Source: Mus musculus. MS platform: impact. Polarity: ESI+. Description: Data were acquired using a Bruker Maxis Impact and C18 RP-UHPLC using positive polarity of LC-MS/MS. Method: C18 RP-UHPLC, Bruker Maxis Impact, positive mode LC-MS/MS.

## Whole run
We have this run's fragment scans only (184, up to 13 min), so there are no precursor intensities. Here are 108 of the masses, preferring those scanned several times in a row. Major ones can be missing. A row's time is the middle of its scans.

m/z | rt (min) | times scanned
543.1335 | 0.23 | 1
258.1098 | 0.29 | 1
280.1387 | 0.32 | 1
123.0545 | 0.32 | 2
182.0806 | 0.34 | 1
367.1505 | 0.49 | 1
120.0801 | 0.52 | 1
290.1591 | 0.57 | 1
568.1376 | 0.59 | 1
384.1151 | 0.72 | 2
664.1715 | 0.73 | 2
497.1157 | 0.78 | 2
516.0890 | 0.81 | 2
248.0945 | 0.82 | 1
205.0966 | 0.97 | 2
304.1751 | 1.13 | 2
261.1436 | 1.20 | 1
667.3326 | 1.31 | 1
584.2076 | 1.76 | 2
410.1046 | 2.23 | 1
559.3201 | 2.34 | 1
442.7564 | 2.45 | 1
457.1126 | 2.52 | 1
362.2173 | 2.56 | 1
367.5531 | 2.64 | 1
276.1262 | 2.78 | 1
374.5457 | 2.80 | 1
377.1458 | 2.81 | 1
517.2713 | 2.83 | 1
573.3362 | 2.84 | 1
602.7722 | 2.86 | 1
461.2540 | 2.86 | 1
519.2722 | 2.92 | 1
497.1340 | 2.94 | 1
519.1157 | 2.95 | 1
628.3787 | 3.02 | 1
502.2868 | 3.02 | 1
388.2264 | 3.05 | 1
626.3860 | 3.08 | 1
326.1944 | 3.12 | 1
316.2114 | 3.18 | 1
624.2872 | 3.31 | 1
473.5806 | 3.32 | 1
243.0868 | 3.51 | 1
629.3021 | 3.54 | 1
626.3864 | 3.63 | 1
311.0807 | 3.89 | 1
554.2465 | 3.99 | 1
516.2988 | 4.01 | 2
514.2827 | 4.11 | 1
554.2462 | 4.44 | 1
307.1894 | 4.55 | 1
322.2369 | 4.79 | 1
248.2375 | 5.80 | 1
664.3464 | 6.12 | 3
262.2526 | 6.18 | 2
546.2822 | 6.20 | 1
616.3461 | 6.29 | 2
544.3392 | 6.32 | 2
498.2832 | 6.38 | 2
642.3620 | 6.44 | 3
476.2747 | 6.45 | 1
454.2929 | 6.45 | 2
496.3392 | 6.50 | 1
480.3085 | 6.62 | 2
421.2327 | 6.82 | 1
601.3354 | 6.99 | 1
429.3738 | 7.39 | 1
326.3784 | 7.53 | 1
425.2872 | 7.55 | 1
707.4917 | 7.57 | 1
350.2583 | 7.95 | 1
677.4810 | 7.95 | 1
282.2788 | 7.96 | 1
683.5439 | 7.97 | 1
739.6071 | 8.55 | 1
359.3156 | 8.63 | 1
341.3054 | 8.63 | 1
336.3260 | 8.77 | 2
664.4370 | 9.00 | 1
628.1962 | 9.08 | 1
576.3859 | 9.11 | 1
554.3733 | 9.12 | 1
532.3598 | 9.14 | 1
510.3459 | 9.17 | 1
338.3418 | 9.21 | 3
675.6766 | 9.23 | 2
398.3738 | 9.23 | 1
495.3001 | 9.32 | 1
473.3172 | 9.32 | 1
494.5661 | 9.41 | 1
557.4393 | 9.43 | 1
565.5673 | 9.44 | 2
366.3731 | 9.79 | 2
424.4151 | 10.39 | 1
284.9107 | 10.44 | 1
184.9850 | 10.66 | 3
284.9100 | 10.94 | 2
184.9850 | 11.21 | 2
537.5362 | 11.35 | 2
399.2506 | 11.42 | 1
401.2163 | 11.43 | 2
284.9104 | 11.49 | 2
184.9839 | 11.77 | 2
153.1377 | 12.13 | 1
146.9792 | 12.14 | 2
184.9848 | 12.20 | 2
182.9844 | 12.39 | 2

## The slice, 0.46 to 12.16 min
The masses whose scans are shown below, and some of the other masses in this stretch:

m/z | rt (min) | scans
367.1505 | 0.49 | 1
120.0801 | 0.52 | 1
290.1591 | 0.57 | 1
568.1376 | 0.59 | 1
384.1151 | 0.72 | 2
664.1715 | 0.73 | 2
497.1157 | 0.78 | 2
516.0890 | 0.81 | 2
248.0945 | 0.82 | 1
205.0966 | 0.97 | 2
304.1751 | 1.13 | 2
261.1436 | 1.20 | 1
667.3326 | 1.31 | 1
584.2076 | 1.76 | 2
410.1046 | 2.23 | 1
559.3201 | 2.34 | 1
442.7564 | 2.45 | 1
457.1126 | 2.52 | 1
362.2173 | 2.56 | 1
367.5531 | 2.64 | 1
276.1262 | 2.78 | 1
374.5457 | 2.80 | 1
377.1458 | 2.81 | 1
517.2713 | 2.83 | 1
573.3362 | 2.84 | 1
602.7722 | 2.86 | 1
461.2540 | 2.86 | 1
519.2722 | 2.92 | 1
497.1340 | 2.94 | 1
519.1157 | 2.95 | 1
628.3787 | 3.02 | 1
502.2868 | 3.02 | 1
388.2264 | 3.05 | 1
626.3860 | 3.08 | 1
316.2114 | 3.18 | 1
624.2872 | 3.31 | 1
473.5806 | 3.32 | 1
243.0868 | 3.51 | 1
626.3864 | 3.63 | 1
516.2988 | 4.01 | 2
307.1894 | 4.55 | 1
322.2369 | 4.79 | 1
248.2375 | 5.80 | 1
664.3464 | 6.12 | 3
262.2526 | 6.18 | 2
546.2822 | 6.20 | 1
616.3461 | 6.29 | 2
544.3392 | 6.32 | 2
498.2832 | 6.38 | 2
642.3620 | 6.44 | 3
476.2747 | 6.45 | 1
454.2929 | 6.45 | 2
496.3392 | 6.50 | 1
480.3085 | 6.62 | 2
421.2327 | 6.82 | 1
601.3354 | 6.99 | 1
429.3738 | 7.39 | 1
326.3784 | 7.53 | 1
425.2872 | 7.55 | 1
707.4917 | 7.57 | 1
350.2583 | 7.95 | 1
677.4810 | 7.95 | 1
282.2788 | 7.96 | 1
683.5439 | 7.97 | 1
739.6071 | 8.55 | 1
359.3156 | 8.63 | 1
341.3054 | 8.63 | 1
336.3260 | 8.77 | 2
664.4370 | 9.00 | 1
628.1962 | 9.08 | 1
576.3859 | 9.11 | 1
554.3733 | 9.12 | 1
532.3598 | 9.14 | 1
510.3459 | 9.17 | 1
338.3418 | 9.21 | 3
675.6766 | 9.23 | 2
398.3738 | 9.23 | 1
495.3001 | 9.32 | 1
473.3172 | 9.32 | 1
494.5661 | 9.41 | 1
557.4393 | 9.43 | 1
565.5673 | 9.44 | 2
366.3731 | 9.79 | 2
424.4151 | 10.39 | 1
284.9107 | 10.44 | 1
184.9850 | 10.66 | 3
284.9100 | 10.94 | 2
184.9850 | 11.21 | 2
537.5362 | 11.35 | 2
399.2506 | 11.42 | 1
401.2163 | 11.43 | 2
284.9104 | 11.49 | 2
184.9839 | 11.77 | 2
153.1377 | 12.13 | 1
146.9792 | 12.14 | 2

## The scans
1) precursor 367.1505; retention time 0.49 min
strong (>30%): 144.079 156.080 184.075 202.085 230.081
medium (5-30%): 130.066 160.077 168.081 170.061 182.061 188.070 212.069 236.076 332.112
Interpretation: Precursor loses H2O + NH3 to 332.112. Fragments with one fitting formula: 156.080 C11H10N+, 144.079 C10H10N+.

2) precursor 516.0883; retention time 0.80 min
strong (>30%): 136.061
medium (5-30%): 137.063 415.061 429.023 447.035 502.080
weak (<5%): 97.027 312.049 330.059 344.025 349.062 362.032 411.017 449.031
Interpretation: Assigned ions: 136.061 C5H6N5+, 97.027 C5H5O2+. Tentatively CC(O)C(O)COP(=O)(O)OP(=O)(O)OCC1OC(n2cnc3c(N)ncnc32)C(O)C1O (C14H23N5O12P2, [M+H]+). (p = 0.50).
Chance of each structure for C14H23N5O12P2 [M+H]+: CC(O)C(O)COP(=O)(O)OP(=O)(O)OCC1OC(n2cnc3c(N)ncnc32)C(O)C1O, p=0.50 | something else, p=0.50

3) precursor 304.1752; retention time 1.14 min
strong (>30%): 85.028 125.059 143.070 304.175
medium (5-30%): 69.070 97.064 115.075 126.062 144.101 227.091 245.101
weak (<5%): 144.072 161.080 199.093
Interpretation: CAR 7:1;O2, C14H25NO6, [M+H]+; acylcarnitine by its class-specific fragments.

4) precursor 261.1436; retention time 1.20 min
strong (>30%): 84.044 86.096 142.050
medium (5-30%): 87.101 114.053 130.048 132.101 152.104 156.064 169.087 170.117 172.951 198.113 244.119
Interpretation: Diagnostic: 86.096 leucine/isoleucine immonium. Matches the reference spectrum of gamma-Glutamylleucine. Formula C11H20N2O5, ion [M+H]+, structure N(C(=O)CCC(N)C(=O)O)C(CC(C)C)C(=O)O. A positional isomer or stereoisomer could give the same spectrum.

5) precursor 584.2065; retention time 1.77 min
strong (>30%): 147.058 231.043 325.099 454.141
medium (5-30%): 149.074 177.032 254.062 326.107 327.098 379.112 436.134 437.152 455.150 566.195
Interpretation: Best ion formula, uncertain: C21H38N5O10S2+. (p = 0.52)

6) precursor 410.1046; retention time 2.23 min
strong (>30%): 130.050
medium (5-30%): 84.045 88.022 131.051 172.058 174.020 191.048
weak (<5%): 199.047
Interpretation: Assigned ions: 174.020 C6H8NO3S+, 130.050 C5H8NO3+, 84.045 C4H6NO+. Best ion formula, uncertain: C14H24N3O7S2+. (p = 0.77). Class: Carboxylic acids and derivatives.
Chance of each structure for C14H23N3O7S2 [M+H]+: CSCSCC(NC(=O)CCC(NC(C)=O)C(=O)O)C(=O)NCC(=O)O (in silico), p=0.12 | something else, p=0.88

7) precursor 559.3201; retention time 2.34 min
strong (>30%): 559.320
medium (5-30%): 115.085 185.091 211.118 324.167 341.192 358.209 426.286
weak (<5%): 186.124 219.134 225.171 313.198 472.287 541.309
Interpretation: Peaks explained: 358.209 C20H28N3O3+, 211.118 C9H15N4O2+, 185.091 C8H13N2O3+, 115.085 C5H11N2O+. C23H43N8O8+; most likely C23H42N8O8 as [M+H]+. No structure assigned. (p = 0.73)

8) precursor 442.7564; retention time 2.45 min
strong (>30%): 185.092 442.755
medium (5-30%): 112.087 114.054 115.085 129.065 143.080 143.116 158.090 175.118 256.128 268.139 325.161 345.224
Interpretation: Fragments with one fitting formula: 115.085 C5H11N2O+, 114.054 C5H8NO2+.

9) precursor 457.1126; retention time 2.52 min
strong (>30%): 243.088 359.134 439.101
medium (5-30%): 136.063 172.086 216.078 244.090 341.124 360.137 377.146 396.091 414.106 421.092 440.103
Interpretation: The precursor loses H2O (water) to 439.101, H3O4P (phosphoric acid) to 359.134. [M+H]+ of C17H21N4O9P. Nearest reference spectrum flavin mononucleotide, Cc1cc2nc3c(=O)[nH]c(=O)nc-3n(CC(O)C(O)C(O)COP(=O)(O)O)c2cc1C; the fit is partial, so an isomer is as likely.

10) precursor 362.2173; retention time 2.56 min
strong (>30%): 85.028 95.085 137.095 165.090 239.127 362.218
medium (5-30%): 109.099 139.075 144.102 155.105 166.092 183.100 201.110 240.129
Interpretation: Peaks explained: 165.090 C10H13O2+, 137.095 C9H13O+. [M+H]+ of CAR 10:1;O3, C17H31NO7. (p = 0.95)

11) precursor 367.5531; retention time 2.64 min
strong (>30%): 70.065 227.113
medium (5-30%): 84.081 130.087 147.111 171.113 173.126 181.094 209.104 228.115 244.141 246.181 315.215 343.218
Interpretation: Fragments with one fitting formula: 147.111 C6H15N2O2+, 84.081 C5H10N+, 70.065 C4H8N+. Often a marker: 70.065 (proline immonium); isomers are possible.

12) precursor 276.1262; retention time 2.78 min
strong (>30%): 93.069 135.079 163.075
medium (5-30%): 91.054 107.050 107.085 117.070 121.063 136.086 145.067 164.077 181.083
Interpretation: Peaks explained: 163.075 C10H11O2+, 135.079 C9H11O+, 117.070 C9H9+, 107.085 C8H11+, 107.050 C7H7O+, 93.069 C7H9+. Best ion formula, uncertain: C12H22NO4S+. (p = 0.66)

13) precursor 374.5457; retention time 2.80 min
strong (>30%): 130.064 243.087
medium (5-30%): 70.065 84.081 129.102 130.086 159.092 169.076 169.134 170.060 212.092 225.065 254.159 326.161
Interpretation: Fragments with one fitting formula: 130.086 C6H12NO2+, 130.064 C9H8N+, 129.102 C6H13N2O+, 84.081 C5H10N+, 70.065 C4H8N+. Often a marker: 130.064 (indole methylene), 84.081 (lysine or pipecolate immonium), 70.065 (proline immonium); isomers are possible.

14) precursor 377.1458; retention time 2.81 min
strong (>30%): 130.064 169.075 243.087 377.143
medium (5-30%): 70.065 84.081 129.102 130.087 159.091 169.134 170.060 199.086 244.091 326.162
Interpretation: Peaks explained: 243.087 C12H11N4O2+, 169.075 C11H9N2+, 130.064 C9H8N+, 70.065 C4H8N+. Tentatively Riboflavin, Cc1cc2nc3c(=O)[nH]c(=O)nc-3n(CC(O)C(O)C(O)CO)c2cc1C (C17H20N4O6, [M+H]+). (p = 0.58). Class: Pteridines and derivatives.
Chance of each structure for C17H20N4O6 [M+H]+: Riboflavin, Cc1cc2nc3c(=O)[nH]c(=O)nc-3n(CC(O)C(O)C(O)CO)c2cc1C, p=0.58 | Cc1ccc2c(nc3c(=O)[nH]c(=O)nc-3n2CC(O)C(O)C(O)CO)c1C, p=0.07 | Cc1cc2nc3[nH]c(=O)n(CC(O)C(O)C(O)CO)c(=O)c3nc2cc1C, p=0.04 | something else, p=0.31

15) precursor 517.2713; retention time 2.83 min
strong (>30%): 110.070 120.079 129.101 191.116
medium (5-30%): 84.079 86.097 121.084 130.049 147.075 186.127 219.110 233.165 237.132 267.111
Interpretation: Candidate ion formulas, none certain: C19H41N4O12+, score 0.11. Fragments with one fitting formula: 147.075 C5H11N2O3+, 130.049 C5H8NO3+, 120.079 C8H10N+, 110.070 C5H8N3+, 86.097 C5H12N+. Often a marker: 120.079 (phenylalanine immonium), 110.070 (histidine immonium); isomers are possible.

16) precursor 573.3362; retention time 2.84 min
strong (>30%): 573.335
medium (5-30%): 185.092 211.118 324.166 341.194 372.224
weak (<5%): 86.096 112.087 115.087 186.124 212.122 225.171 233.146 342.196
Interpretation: Assigned product ions: 341.194 C18H29O6+, 211.118 C9H15N4O2+. C24H45N8O8+; most likely C24H44N8O8 as [M+H]+. No structure assigned. (p = 0.73)

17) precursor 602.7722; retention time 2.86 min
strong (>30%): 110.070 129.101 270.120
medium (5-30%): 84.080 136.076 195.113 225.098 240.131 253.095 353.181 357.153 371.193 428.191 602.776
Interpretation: Fragments with one fitting formula: 110.070 C5H8N3+, 84.080 C5H10N+. Often a marker: 110.070 (histidine immonium), 84.080 (lysine or pipecolate immonium); isomers are possible.

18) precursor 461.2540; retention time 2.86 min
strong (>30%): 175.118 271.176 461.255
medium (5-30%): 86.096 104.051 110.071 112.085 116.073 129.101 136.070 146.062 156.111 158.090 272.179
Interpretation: Assigned product ions: 175.118 C6H15N4O2+, 146.062 C6H12NOS+, 129.101 C6H13N2O+, 110.071 C5H8N3+, 86.096 C5H12N+. C19H37N6O5S+; most likely C19H36N6O5S as [M+H]+. No structure assigned. (p = 0.94) Class: Polypeptides.

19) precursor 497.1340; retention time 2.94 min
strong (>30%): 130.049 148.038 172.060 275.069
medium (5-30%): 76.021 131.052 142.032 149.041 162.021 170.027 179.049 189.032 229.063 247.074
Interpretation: Peaks explained: 179.049 C13H7O+, 172.060 C7H10NO4+, 162.021 C5H8NO3S+, 148.038 C8H6NO2+, 130.049 C5H8NO3+, 76.021 C2H6NS+. C20H25N4O9S+; most likely C20H24N4O9S as [M+H]+. No structure assigned. (p = 0.81).
Chance of each structure for C20H24N4O9S [M+H]+: CC(=O)NC(CCC(=O)NC(CSC(=O)c1ccccc1NC=O)C(=O)NCC(=O)O)C(=O)O (in silico), p=0.10 | something else, p=0.90

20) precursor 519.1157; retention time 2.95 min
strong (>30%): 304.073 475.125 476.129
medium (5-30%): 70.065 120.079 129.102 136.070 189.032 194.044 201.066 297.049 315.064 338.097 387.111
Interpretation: Comes out with scan 19, and the two masses fit one molecule, C20H24N4O9S, as [M+H]+ there and [M+Na]+ here. That would make the ion C20H24N4NaO9S+.

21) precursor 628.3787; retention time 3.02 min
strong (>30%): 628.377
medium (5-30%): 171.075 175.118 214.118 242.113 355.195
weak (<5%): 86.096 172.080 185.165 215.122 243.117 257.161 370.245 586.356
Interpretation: Peaks explained: 586.356 C26H48N7O8+, 355.195 C16H27N4O5+, 185.165 C10H21N2O+, 175.118 C6H15N4O2+, 171.075 C7H11N2O3+, 86.096 C5H12N+. C27H50N9O8+; most likely C27H49N9O8 as [M+H]+. No structure assigned. (p = 0.81) Class: Carboxylic acids and derivatives.

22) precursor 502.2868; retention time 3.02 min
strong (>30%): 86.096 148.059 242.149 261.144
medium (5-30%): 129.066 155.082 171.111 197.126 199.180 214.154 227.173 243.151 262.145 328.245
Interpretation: Fragments: 261.144 C11H21N2O5+, 242.149 C11H20N3O3+, 86.096 C5H12N+. C22H40N5O8+; most likely C22H39N5O8 as [M+H]+. No structure assigned. (p = 0.99) Class: Polypeptides.

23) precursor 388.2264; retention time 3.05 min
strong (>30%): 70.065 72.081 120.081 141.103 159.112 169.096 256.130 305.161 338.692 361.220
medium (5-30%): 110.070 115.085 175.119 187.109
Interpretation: Fragments with one fitting formula: 110.070 C5H8N3+, 72.081 C4H10N+, 70.065 C4H8N+. Often a marker: 110.070 (histidine immonium), 70.065 (proline immonium); isomers are possible.

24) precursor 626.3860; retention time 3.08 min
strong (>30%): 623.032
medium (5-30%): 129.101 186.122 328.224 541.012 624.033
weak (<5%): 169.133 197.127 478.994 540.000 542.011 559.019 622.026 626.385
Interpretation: Peaks explained: 186.122 C8H16N3O2+, 129.101 C6H13N2O+. C29H52N7O8+; most likely C29H51N7O8 as [M+H]+. No structure assigned. Some main peaks are unassigned, so the spectrum may be mixed.

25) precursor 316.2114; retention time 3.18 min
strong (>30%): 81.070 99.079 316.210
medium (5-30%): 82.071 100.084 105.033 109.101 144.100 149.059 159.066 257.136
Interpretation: Peaks explained: 99.079 C6H11O+, 81.070 C6H9+. Composition C16H30NO5+; not identified further. (p = 0.99)

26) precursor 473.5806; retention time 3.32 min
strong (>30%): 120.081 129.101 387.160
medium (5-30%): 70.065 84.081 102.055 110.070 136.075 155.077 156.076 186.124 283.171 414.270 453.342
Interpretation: Fragments with one fitting formula: 136.075 C8H10NO+, 120.081 C8H10N+, 102.055 C4H8NO2+, 84.081 C5H10N+, 70.065 C4H8N+. Often a marker: 136.075 (tyrosine immonium), 120.081 (phenylalanine immonium), 84.081 (lysine or pipecolate immonium); isomers are possible.

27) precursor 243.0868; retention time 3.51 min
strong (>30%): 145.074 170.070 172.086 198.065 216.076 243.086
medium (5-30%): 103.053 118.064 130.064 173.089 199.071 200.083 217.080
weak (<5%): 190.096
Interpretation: Assigned ions: 216.076 C11H10N3O2+, 198.065 C11H8N3O+, 172.086 C10H10N3+, 170.070 C10H8N3+. Neutral formula C12H10N4O2 ([M+H]+); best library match lumichrome, SMILES c1c(C)c(C)cc2nc3[nH]c(=O)[nH]c(=O)c3nc12.

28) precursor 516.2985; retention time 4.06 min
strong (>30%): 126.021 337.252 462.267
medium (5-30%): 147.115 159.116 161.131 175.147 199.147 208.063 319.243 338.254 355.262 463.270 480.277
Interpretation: Assigned product ions: 462.267 C26H40NO4S+, 159.116 C12H15+, 126.021 C2H8NO3S+. C26H46NO7S+; most likely C26H45NO7S as [M+H]+. No structure assigned. (p = 0.98) Class: Steroids and steroid derivatives.

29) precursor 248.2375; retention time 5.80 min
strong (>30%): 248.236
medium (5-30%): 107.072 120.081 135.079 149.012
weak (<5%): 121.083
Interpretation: Composition C17H30N+; not identified further. (p = 0.90)

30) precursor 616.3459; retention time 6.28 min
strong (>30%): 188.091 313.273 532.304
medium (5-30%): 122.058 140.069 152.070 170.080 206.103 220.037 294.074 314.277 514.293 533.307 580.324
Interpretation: Assigned ions: 313.273 C19H37O3+, 188.091 C8H14NO4+, 152.070 C8H10NO2+, 122.058 C7H8NO+. C27H55NO12P+; most likely C27H54NO12P as [M+H]+. No structure assigned. (p = 0.92). Class: Glycerophospholipids.
Chance of each structure for C27H54NO12P [M+H]+: CCCCCCCCCCCCCCCC(=O)OCC(O)COP(=O)(O)OCCNCC1(O)OCC(O)C(O)C1O, p=0.41 | CCCCCCCCCCCCCCCC(=O)OC(CO)COP(=O)(O)OCCNCC1(O)OCC(O)C(O)C1O, p=0.13 | something else, p=0.46

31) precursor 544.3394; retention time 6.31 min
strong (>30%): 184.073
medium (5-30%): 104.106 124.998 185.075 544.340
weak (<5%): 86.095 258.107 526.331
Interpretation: Fragments: 184.073 C5H15NO4P+, 104.106 C5H14NO+. lysophosphatidylcholine; LPC 20:4; C28H50NO7P; [M+H]+.

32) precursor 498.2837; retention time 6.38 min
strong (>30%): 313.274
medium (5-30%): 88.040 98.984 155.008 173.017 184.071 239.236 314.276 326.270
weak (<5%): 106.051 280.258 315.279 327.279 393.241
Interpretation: Assigned product ions: 313.274 C19H37O3+, 239.236 C16H31O+, 98.984 H4O4P+. Composition C22H45NO9P+; not identified further. (p = 1.00) Class: Glycerophospholipids.

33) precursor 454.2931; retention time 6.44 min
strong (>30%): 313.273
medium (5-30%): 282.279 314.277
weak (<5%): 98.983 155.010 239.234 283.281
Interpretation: Assigned ions: 313.273 C19H37O3+, 282.279 C18H36NO+, 155.010 C3H8O5P+. Fragments are those of a lysophosphatidylethanolamine. Mass fits LPE 16:0, C21H44NO7P, as [M+H]+.

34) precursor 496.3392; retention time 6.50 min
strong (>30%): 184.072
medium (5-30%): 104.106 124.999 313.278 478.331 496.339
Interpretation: Fragment formulas: 184.072 C5H15NO4P+, 124.999 C2H6O4P+, 104.106 C5H14NO+. Fragments are those of a lysophosphatidylcholine. Mass fits LPC 16:0, C24H50NO7P, as [M+H]+.

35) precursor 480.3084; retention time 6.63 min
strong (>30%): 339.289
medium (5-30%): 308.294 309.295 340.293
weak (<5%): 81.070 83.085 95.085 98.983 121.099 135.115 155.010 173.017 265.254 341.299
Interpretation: Peaks explained: 339.289 C21H39O3+, 308.294 C20H38NO+. Lipid: LPE 18:1 (C23H46NO7P, [M+H]+).

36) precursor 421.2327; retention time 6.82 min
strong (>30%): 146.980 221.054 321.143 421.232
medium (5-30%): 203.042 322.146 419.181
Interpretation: Fragment formulas: 321.143 C12H27NaO6P+, 221.054 C6H15NaO5P+, 146.980 C2H5NaO4P+. C18H39NaO7P+; most likely C18H39O7P as [M+Na]+. No structure assigned. (p = 0.99). Class: Organic phosphoric acids and derivatives.
Chance of each structure for C18H39O7P [M+Na]+: Tri(butoxyethyl)phosphate, CCCCOCCOP(=O)(OCCOCCCC)OCCOCCCC, p=0.17 | something else, p=0.83

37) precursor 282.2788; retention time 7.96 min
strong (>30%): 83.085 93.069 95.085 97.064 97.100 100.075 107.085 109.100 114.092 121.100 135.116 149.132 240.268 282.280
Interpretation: Fragments: 135.116 C10H15+, 83.085 C6H11+. Level 3: C18H35NO | [M+H]+ | FA 18:1 amide or isomer. The chain is known only by its carbons and double bonds.

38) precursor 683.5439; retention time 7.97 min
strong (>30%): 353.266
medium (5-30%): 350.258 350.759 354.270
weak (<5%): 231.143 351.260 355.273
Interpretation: Composition C38H76NaO8+; not identified further. (p = 0.99)

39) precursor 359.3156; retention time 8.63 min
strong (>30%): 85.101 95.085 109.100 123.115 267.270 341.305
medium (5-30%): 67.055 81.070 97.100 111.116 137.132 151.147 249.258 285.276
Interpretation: Fragment formulas: 341.305 C21H41O3+, 109.100 C8H13+, 95.085 C7H11+. Tentative: MG 18:0 (C21H42O4, [M+H]+).

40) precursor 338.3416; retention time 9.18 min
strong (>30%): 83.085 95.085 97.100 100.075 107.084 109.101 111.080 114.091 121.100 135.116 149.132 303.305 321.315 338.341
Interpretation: Fragment formulas: 135.116 C10H15+, 114.091 C6H12NO+, 97.100 C7H13+, 83.085 C6H11+. Composition C22H44NO+; not identified further. (p = 1.00) Class: Fatty Acyls.

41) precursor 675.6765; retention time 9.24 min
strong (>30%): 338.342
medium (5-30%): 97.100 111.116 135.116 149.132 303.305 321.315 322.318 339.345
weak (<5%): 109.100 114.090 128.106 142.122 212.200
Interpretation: Assigned ions: 338.342 C22H44NO+, 321.315 C22H41O+. Composition C44H87N2O2+; not identified further. (p = 0.99) Class: Fatty Acyls.

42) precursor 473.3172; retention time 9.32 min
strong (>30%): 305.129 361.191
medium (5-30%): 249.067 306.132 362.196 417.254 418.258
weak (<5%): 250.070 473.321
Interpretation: Assigned product ions: 417.254 C25H38O3P+, 361.191 C21H30O3P+, 305.129 C17H22O3P+, 249.067 C13H14O3P+. C29H46O3P+; most likely C29H45O3P as [M+H]+. No structure assigned. (p = 0.94). Class: Benzene and substituted derivatives.
Chance of each structure for C29H45O3P [M+H]+: CC(C)(C)c1ccc(OP(C)(=O)Oc2ccc(C(C)(C)C)cc2C(C)(C)C)c(C(C)(C)C)c1, p=0.25 | bis(2,4-ditert-butylphenyl) methyl phosphite, COP(Oc1ccc(C(C)(C)C)cc1C(C)(C)C)Oc1ccc(C(C)(C)C)cc1C(C)(C)C, p=0.14 | Cc1cc(C(C)(C)C)c(OP(O)Oc2ccc(C(C)(C)C)cc2C(C)(C)C)c(C(C)(C)C)c1, p=0.11 | something else, p=0.50

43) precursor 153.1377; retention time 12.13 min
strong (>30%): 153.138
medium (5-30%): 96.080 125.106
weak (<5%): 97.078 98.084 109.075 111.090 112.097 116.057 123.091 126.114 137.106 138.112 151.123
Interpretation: Fragment formulas: 137.106 C8H13N2+, 125.106 C7H13N2+, 111.090 C6H11N2+, 96.080 C6H10N+. Composition C9H17N2+; not identified further. (p = 1.00) Class: Azepanes.

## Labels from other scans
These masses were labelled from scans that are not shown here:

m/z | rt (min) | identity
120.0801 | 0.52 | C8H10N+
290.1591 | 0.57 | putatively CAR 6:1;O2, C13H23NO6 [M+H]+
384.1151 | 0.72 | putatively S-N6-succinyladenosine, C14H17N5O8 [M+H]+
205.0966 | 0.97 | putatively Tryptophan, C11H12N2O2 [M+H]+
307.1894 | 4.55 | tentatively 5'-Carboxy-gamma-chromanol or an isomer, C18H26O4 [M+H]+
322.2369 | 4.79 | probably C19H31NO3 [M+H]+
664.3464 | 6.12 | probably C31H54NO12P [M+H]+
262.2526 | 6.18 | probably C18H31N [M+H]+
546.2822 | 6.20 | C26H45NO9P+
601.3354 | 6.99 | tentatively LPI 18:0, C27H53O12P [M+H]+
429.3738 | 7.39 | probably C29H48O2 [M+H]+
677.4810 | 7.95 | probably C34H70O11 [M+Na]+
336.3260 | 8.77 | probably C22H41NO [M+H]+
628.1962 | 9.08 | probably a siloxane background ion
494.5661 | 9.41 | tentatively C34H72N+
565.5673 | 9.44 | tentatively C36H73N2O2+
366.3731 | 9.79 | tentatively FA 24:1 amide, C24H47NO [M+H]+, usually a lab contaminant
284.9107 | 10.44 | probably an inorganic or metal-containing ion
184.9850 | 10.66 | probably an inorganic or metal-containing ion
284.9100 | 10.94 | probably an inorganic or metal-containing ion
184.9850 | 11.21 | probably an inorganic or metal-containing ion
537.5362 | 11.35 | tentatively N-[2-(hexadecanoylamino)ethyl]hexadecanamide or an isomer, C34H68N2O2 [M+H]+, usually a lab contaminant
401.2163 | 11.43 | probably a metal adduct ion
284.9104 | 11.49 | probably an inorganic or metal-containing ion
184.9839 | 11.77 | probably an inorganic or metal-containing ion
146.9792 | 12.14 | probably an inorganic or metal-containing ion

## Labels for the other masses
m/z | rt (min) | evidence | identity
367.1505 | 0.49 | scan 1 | unknown
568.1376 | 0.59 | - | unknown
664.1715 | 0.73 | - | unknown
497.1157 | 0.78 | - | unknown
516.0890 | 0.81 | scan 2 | tentatively CC(O)C(O)COP(=O)(O)OP(=O)(O)OCC1OC(n2cnc3c(N)ncnc32)C(O)C1O, C14H23N5O12P2 [M+H]+
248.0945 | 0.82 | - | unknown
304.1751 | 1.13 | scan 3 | CAR 7:1;O2, C14H25NO6 [M+H]+
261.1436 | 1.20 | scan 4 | putatively gamma-Glutamylleucine or an isomer, C11H20N2O5 [M+H]+
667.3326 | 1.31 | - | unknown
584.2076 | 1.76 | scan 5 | tentatively C21H38N5O10S2+
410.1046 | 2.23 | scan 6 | tentatively C14H24N3O7S2+
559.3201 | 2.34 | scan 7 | probably C23H42N8O8 [M+H]+
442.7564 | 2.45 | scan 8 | unknown
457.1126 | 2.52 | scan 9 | tentatively flavin mononucleotide or an isomer, C17H21N4O9P [M+H]+
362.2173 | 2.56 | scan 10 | CAR 10:1;O3, C17H31NO7 [M+H]+
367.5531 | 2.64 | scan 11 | unknown
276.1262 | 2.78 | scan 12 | tentatively C12H22NO4S+
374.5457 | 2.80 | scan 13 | unknown
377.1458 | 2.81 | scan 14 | tentatively Riboflavin, C17H20N4O6 [M+H]+
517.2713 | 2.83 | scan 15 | unknown
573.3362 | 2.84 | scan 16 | probably C24H44N8O8 [M+H]+
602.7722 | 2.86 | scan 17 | unknown
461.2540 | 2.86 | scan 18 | probably C19H36N6O5S [M+H]+
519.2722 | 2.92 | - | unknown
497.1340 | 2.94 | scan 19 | probably C20H24N4O9S [M+H]+
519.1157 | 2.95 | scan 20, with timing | probably [M+Na]+ of the molecule that gives 497.1340 (C20H24N4O9S)
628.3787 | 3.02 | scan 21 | probably C27H49N9O8 [M+H]+
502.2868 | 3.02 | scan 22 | probably C22H39N5O8 [M+H]+
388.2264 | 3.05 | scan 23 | unknown
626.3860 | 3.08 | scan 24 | probably C29H51N7O8 [M+H]+ (the spectrum may be mixed)
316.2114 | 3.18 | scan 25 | C16H30NO5+
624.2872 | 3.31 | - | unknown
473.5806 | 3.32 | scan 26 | unknown
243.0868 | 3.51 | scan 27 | putatively lumichrome, C12H10N4O2 [M+H]+
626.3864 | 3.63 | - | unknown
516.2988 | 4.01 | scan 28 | probably C26H45NO7S [M+H]+
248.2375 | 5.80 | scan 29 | C17H30N+
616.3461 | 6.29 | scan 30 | probably C27H54NO12P [M+H]+
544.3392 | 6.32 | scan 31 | LPC 20:4, C28H50NO7P [M+H]+
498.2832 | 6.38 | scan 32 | C22H45NO9P+
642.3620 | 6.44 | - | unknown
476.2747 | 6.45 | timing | probably [M+Na]+ of the molecule that gives 454.2929 (LPE 16:0)
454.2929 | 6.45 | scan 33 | LPE 16:0, C21H44NO7P [M+H]+
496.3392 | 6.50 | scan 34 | LPC 16:0, C24H50NO7P [M+H]+
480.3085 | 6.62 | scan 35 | LPE 18:1, C23H46NO7P [M+H]+
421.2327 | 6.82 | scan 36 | probably C18H39O7P [M+Na]+
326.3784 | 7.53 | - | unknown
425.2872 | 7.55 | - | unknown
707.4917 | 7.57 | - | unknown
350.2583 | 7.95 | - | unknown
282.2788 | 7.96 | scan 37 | tentatively FA 18:1 amide or an isomer, C18H35NO [M+H]+, usually a lab contaminant
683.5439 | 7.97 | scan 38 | C38H76NaO8+
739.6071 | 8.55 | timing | probably [2M+Na]+ of the molecule that gives 359.3156 (tentatively MG 18:0 or an isomer)
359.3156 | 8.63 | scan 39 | tentatively MG 18:0 or an isomer, C21H42O4 [M+H]+
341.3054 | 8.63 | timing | probably [M+H-H2O]+ of the molecule that gives 359.3156 (tentatively MG 18:0 or an isomer)
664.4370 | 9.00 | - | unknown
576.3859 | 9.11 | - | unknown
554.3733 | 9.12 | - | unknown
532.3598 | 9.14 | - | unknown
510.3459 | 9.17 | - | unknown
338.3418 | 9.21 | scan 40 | C22H44NO+
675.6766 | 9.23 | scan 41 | C44H87N2O2+
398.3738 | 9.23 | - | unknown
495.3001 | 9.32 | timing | probably [M+Na]+ of the molecule that gives 473.3172 (C29H45O3P)
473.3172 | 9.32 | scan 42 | probably C29H45O3P [M+H]+
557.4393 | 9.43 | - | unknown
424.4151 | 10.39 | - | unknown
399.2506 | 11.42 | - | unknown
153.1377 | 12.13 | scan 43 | C9H17N2+

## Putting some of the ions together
- At 2.94 min, 2 masses probably come from one molecule, C20H24N4O9S: 497.1340 [M+H]+ and 519.1157 [M+Na]+.
- At 6.45 min, 2 masses probably come from one molecule, LPE 16:0 (C21H44NO7P): 454.2929 [M+H]+ and 476.2747 [M+Na]+.
- At 8.63 min, 3 masses probably come from one molecule, tentatively MG 18:0 or an isomer (C21H42O4): 359.3156 [M+H]+, 341.3054 [M+H-H2O]+ and 739.6071 [2M+Na]+.
- At 9.32 min, 2 masses probably come from one molecule, C29H45O3P: 473.3172 [M+H]+ and 495.3001 [M+Na]+.